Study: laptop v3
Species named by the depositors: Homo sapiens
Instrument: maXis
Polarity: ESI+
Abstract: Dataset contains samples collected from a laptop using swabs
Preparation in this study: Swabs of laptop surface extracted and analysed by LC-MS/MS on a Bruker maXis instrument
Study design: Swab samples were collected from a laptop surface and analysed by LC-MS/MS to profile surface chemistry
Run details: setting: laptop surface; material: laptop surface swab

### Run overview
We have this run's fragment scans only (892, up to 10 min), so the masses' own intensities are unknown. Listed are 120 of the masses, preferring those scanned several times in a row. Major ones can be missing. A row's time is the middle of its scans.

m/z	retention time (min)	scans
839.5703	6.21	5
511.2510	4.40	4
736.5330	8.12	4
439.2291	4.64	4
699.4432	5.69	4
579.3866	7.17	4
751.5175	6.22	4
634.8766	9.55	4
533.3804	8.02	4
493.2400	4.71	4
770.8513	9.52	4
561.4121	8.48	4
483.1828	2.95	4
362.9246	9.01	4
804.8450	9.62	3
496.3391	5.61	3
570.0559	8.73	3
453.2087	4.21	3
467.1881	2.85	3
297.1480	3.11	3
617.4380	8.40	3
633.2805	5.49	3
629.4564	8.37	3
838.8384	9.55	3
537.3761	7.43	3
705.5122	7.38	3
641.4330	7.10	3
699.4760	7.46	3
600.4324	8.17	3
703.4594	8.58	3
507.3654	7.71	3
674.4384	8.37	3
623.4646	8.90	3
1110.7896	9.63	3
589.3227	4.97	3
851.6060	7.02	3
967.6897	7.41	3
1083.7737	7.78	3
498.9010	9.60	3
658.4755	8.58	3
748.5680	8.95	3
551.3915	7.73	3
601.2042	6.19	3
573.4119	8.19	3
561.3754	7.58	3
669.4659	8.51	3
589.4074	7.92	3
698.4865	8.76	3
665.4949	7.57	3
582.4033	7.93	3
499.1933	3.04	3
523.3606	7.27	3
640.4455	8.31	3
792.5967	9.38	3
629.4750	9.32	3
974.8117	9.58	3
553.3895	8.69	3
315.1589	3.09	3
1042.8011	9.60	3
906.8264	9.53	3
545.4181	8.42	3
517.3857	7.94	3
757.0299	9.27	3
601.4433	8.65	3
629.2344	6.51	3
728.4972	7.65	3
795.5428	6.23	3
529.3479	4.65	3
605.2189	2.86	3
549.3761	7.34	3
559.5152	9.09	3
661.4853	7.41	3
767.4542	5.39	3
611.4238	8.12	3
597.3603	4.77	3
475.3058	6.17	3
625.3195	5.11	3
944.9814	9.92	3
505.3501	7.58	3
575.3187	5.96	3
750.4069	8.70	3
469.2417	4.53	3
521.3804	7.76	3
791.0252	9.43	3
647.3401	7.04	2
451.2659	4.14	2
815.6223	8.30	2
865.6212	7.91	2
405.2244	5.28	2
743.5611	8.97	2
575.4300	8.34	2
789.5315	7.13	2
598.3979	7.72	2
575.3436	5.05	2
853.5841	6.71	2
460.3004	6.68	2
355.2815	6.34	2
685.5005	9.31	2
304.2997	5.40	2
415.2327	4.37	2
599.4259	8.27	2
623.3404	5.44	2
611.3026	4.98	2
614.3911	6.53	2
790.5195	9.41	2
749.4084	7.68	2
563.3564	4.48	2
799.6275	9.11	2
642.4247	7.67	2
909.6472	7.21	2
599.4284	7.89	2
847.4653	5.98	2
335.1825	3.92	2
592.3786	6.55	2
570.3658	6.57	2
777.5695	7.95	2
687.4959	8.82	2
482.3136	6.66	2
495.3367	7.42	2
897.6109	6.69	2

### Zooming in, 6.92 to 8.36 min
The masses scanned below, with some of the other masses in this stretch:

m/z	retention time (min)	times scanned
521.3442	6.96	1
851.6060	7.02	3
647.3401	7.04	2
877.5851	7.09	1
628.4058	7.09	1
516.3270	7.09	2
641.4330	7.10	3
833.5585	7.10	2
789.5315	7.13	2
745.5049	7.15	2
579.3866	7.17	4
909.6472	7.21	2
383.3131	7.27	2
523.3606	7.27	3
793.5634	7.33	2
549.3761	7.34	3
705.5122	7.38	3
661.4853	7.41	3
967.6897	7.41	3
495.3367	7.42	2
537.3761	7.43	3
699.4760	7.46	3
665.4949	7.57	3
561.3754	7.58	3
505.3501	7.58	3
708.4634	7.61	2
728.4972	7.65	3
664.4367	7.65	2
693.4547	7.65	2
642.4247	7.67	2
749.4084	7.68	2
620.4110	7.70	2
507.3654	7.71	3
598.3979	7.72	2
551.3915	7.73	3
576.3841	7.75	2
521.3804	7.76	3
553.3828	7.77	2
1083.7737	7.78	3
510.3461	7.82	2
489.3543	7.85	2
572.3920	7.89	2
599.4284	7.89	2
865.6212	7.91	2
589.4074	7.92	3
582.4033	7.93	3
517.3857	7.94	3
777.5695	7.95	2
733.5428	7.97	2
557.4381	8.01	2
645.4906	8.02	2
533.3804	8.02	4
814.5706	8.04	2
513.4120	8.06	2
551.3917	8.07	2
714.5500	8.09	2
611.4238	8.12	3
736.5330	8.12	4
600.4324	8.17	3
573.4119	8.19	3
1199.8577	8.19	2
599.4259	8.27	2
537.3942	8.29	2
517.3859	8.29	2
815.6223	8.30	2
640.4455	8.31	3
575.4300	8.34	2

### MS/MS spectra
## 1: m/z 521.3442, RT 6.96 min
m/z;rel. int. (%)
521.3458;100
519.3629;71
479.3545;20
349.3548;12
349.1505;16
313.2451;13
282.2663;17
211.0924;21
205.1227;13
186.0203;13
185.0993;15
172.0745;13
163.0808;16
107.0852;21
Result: Low-mass fragments fit 107.0852 C8H11+.

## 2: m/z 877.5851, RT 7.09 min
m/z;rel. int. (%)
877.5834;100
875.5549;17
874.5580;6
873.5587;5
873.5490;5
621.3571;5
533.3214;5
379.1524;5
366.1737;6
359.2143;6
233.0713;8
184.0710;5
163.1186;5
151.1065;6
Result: Not annotated.

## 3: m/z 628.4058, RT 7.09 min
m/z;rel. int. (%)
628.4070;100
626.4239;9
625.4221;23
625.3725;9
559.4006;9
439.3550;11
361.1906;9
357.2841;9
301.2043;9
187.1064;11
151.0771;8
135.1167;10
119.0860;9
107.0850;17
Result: Low-mass fragments fit 135.1167 C10H15+, 119.0860 C9H11+, 107.0850 C8H11+.

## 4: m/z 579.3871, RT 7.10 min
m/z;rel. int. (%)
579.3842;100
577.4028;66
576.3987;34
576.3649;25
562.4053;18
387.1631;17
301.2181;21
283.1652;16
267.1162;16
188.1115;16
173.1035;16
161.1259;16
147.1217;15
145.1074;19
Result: Low-mass fragments fit 145.1074 C5H13N4O+.

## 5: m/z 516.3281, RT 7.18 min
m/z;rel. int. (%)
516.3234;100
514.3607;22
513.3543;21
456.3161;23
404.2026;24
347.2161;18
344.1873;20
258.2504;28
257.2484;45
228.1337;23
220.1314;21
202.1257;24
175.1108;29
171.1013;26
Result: Tentative composition C28H47NNaO6+. This scan alone may not settle the call.

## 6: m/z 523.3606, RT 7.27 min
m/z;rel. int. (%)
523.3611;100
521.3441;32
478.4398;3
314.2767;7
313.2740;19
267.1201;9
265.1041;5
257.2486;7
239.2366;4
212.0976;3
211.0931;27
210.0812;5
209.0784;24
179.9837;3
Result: Composition C28H52NaO7+; not identified further. (p = 1.00). Class: Glycerolipids.
Peak formulas, by exact mass: 209.0784: C9H14NaO4+ | 211.0931: C9H16NaO4+ | 239.2366: C16H31O+ | 257.2486: C16H33O2+ | 265.1041: C12H18NaO5+ | 267.1201: C12H20NaO5+ | 313.2740: C19H37O3+ | 523.3611: C28H52NaO7+ precursor

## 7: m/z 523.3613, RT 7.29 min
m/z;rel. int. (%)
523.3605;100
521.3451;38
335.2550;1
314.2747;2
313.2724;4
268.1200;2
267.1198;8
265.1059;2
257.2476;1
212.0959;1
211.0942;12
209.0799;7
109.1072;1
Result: Composition C28H52NaO7+; not identified further.

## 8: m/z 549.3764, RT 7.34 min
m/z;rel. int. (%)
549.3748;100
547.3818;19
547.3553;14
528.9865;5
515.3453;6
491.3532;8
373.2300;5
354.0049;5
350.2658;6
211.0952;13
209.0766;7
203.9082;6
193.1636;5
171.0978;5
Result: No annotation.

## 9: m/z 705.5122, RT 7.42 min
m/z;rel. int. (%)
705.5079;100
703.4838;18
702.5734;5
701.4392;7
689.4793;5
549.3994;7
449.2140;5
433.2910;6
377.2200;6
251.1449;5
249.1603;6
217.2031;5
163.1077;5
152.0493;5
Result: Unknown.

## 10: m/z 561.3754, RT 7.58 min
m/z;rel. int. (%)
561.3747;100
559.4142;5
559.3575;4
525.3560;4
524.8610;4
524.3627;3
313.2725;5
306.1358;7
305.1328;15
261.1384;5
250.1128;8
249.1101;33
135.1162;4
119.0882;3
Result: Tentative composition C31H54NaO7+.

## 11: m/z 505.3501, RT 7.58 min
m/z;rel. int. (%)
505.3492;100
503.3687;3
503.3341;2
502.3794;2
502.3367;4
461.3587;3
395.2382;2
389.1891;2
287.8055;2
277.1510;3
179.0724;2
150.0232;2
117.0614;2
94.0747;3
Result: Tentative composition C30H49O6+. This scan alone may not settle the call.

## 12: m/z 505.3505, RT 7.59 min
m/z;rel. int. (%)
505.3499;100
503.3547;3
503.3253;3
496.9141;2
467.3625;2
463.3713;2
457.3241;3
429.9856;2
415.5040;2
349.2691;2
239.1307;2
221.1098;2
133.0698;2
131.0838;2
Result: Tentative composition C30H49O6+. This scan alone may not settle the call.

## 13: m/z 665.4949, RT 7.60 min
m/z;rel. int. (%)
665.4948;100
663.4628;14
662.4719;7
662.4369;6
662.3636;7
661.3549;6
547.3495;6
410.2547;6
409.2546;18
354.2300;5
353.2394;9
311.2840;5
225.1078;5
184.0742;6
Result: Not annotated.

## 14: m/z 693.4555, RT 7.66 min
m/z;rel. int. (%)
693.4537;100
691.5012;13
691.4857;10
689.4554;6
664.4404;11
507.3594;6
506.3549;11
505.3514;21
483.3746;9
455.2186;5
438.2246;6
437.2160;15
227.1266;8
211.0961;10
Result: Composition C37H66NaO10+; not identified further. This scan alone may not settle the call.

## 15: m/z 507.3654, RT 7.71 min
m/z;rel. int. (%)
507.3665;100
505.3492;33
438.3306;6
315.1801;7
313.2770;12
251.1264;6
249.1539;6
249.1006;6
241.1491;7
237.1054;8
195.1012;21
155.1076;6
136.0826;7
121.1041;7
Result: Tentative composition C28H52NaO6+. The call may need more than this one scan.

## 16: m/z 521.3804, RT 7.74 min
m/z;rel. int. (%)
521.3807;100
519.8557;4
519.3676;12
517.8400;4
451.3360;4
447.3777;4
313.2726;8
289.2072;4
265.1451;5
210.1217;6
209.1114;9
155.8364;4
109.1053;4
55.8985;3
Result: Losses from the precursor: C2H2O3 to 447.3777.

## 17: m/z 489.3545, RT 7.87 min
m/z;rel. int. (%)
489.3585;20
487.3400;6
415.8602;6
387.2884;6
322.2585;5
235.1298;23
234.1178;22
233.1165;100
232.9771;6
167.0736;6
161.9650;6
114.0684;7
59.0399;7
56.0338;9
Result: Tentative composition C30H49O5+. This scan alone may not settle the call. (p = 0.80).
Peak formulas, by exact mass: 233.1165: C14H17O3+ | 387.2884: C25H39O3+ | 489.3585: C30H49O5+ precursor

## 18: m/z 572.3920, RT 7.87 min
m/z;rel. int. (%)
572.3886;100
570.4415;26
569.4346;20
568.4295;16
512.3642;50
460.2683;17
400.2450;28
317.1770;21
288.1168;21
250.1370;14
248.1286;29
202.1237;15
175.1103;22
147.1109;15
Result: Unassigned.

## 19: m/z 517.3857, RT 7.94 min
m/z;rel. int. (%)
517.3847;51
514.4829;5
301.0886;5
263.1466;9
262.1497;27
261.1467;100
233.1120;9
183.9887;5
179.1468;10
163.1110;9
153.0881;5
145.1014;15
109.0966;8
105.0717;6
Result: C30H54NaO5+; most likely C30H54O5 as [M+Na]+. No structure assigned. This scan alone may not settle the call. (p = 0.92).
Peak formulas, by exact mass: 145.1014: C11H13+ | 153.0881: C7H14NaO2+ | 163.1110: C11H15O+ | 517.3847: C30H54NaO5+ precursor

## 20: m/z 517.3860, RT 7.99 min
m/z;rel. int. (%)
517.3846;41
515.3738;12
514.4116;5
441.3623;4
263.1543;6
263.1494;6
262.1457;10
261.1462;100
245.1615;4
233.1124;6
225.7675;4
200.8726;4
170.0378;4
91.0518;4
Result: C30H54NaO5+; most likely C30H54O5 as [M+Na]+. No structure assigned. This scan alone may not settle the call. (p = 0.91).
Peak formulas, by exact mass: 261.1462: C14H22NaO3+ | 517.3846: C30H54NaO5+ precursor

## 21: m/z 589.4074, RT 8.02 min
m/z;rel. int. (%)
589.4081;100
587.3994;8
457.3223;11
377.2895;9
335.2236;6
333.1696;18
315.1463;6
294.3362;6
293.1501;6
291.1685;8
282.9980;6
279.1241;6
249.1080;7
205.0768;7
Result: Tentative composition C35H57O7+. This scan alone may not settle the call.

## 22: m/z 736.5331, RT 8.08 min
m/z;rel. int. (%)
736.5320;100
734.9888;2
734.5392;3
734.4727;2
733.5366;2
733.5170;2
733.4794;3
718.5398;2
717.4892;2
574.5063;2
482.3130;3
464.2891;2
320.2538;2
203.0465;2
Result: Tentative composition C40H75NNaO9+. Another ion of the same compound would help confirm this.

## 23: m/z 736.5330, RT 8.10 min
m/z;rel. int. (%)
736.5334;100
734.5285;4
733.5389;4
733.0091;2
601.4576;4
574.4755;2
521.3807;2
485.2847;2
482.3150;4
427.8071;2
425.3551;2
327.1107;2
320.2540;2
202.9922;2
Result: Composition C40H75NNaO9+; not identified further. Another ion of the same compound would help confirm this.

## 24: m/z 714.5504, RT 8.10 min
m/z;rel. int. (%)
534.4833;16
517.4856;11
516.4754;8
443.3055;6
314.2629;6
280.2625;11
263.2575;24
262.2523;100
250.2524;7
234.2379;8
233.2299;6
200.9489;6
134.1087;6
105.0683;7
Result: Likely the lipid HexCer 34:2;O3 (C40H75NO9, [M+H]+). (p = 0.76).
Peak formulas, by exact mass: 250.2524: C17H32N+ | 262.2523: C18H32N+ | 280.2625: C18H34NO+ | 516.4754: C34H62NO2+

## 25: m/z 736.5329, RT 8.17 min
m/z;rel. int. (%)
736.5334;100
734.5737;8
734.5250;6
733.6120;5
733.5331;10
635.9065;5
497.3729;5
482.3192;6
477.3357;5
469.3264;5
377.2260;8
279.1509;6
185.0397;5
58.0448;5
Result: Appears at about the same time as scan 24, and the two masses fit one molecule, C40H75NO9, as [M+H]+ there and [M+Na]+ here. The ion is then C40H75NNaO9+.

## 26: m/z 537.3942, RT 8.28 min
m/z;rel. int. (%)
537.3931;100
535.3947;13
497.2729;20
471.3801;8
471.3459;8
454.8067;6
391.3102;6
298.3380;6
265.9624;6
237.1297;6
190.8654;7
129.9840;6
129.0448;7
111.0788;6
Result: Tentative composition C35H53O4+.

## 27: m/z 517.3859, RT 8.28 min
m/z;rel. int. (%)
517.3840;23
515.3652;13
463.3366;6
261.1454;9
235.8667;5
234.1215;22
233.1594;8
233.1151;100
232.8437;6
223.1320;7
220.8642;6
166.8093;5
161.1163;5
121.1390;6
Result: C30H54NaO5+; most likely C30H54O5 as [M+Na]+. No structure assigned. This scan alone may not settle the call. (p = 0.82).
Peak formulas, by exact mass: 161.1163: C8H17O3+ | 223.1320: C13H19O3+ | 233.1151: C12H18NaO3+ | 261.1454: C14H22NaO3+ | 463.3366: C26H48NaO5+ loss of C4H6 | 517.3840: C30H54NaO5+ precursor

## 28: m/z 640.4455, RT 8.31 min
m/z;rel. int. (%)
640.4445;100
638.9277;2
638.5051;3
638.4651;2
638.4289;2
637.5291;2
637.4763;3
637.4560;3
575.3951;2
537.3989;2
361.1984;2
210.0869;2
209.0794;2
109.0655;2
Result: Tentative composition C37H64NNaO4P+. This scan alone may not settle the call.

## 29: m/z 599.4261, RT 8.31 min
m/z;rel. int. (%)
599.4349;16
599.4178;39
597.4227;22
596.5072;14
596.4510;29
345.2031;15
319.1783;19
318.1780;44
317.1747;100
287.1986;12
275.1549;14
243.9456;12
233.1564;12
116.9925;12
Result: Tentative composition C35H60NaO6+. This scan alone may not settle the call.

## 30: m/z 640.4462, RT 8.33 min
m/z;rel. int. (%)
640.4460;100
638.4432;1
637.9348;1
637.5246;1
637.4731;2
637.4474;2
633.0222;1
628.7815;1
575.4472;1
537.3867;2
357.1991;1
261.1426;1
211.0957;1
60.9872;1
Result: Tentative composition C37H64NNaO4P+. This scan alone may not settle the call.

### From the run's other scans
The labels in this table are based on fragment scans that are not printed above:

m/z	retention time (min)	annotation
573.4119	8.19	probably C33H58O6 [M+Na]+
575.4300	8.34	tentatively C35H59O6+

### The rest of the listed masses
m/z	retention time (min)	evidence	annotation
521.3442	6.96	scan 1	unknown
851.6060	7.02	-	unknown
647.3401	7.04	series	likely an ethoxylated polymer, one of a series with steps of C2H4O
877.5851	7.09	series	likely an ethoxylated polymer, one of a series with steps of C2H4O
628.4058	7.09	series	likely an ethoxylated polymer, one of a series with steps of C2H4O
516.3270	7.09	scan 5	tentatively C28H47NNaO6+
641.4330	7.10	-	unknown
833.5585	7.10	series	likely an ethoxylated polymer, one of a series with steps of C2H4O
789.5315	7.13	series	likely an ethoxylated polymer, one of a series with steps of C2H4O
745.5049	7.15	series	likely an ethoxylated polymer, one of a series with steps of C2H4O
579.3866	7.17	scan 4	unknown
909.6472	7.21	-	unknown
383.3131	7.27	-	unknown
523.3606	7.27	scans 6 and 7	C28H52NaO7+
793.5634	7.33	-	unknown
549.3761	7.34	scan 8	unknown
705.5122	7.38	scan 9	unknown
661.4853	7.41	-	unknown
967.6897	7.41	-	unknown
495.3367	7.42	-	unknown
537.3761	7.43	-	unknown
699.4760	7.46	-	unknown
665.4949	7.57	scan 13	unknown
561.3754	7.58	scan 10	tentatively C31H54NaO7+
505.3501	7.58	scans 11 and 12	tentatively C30H49O6+
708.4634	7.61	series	likely an ethoxylated polymer, one of a series with steps of C2H4O
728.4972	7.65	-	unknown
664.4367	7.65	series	likely an ethoxylated polymer, one of a series with steps of C2H4O
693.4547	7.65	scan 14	probably C37H66NaO10+
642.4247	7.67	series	likely an ethoxylated polymer, one of a series with steps of C2H4O
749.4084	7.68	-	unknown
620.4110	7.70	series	likely an ethoxylated polymer, one of a series with steps of C2H4O
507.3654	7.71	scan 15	tentatively C28H52NaO6+
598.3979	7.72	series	likely an ethoxylated polymer, one of a series with steps of C2H4O
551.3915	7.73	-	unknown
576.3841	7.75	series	likely an ethoxylated polymer, one of a series with steps of C2H4O
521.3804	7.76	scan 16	unknown
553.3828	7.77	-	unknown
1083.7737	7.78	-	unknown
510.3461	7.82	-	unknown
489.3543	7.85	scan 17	tentatively C30H49O5+
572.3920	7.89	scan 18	unknown
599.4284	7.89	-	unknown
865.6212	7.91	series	likely an ethoxylated polymer, one of a series with steps of C2H4O
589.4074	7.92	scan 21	tentatively C35H57O7+
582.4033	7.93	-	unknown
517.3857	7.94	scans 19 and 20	probably C30H54O5 [M+Na]+
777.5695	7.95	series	likely an ethoxylated polymer, one of a series with steps of C2H4O
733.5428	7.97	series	likely an ethoxylated polymer, one of a series with steps of C2H4O
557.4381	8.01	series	likely an ethoxylated polymer, one of a series with steps of C2H4O
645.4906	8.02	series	likely an ethoxylated polymer, one of a series with steps of C2H4O
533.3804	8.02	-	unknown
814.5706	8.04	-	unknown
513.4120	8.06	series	likely an ethoxylated polymer, one of a series with steps of C2H4O
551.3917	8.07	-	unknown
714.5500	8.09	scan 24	likely HexCer 34:2;O3, C40H75NO9 [M+H]+
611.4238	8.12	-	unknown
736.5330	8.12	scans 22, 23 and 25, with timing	probably [M+Na]+ of the molecule that gives 714.5500 (likely HexCer 34:2;O3)
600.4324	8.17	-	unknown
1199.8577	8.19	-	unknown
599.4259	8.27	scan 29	tentatively C35H60NaO6+
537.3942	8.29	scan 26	tentatively C35H53O4+
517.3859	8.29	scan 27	probably C30H54O5 [M+Na]+
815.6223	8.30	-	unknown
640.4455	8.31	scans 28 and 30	tentatively C37H64NNaO4P+

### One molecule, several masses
- At 8.09 min, 2 masses probably come from one molecule, likely HexCer 34:2;O3 (C40H75NO9): 714.5500 [M+H]+ and 736.5330 [M+Na]+.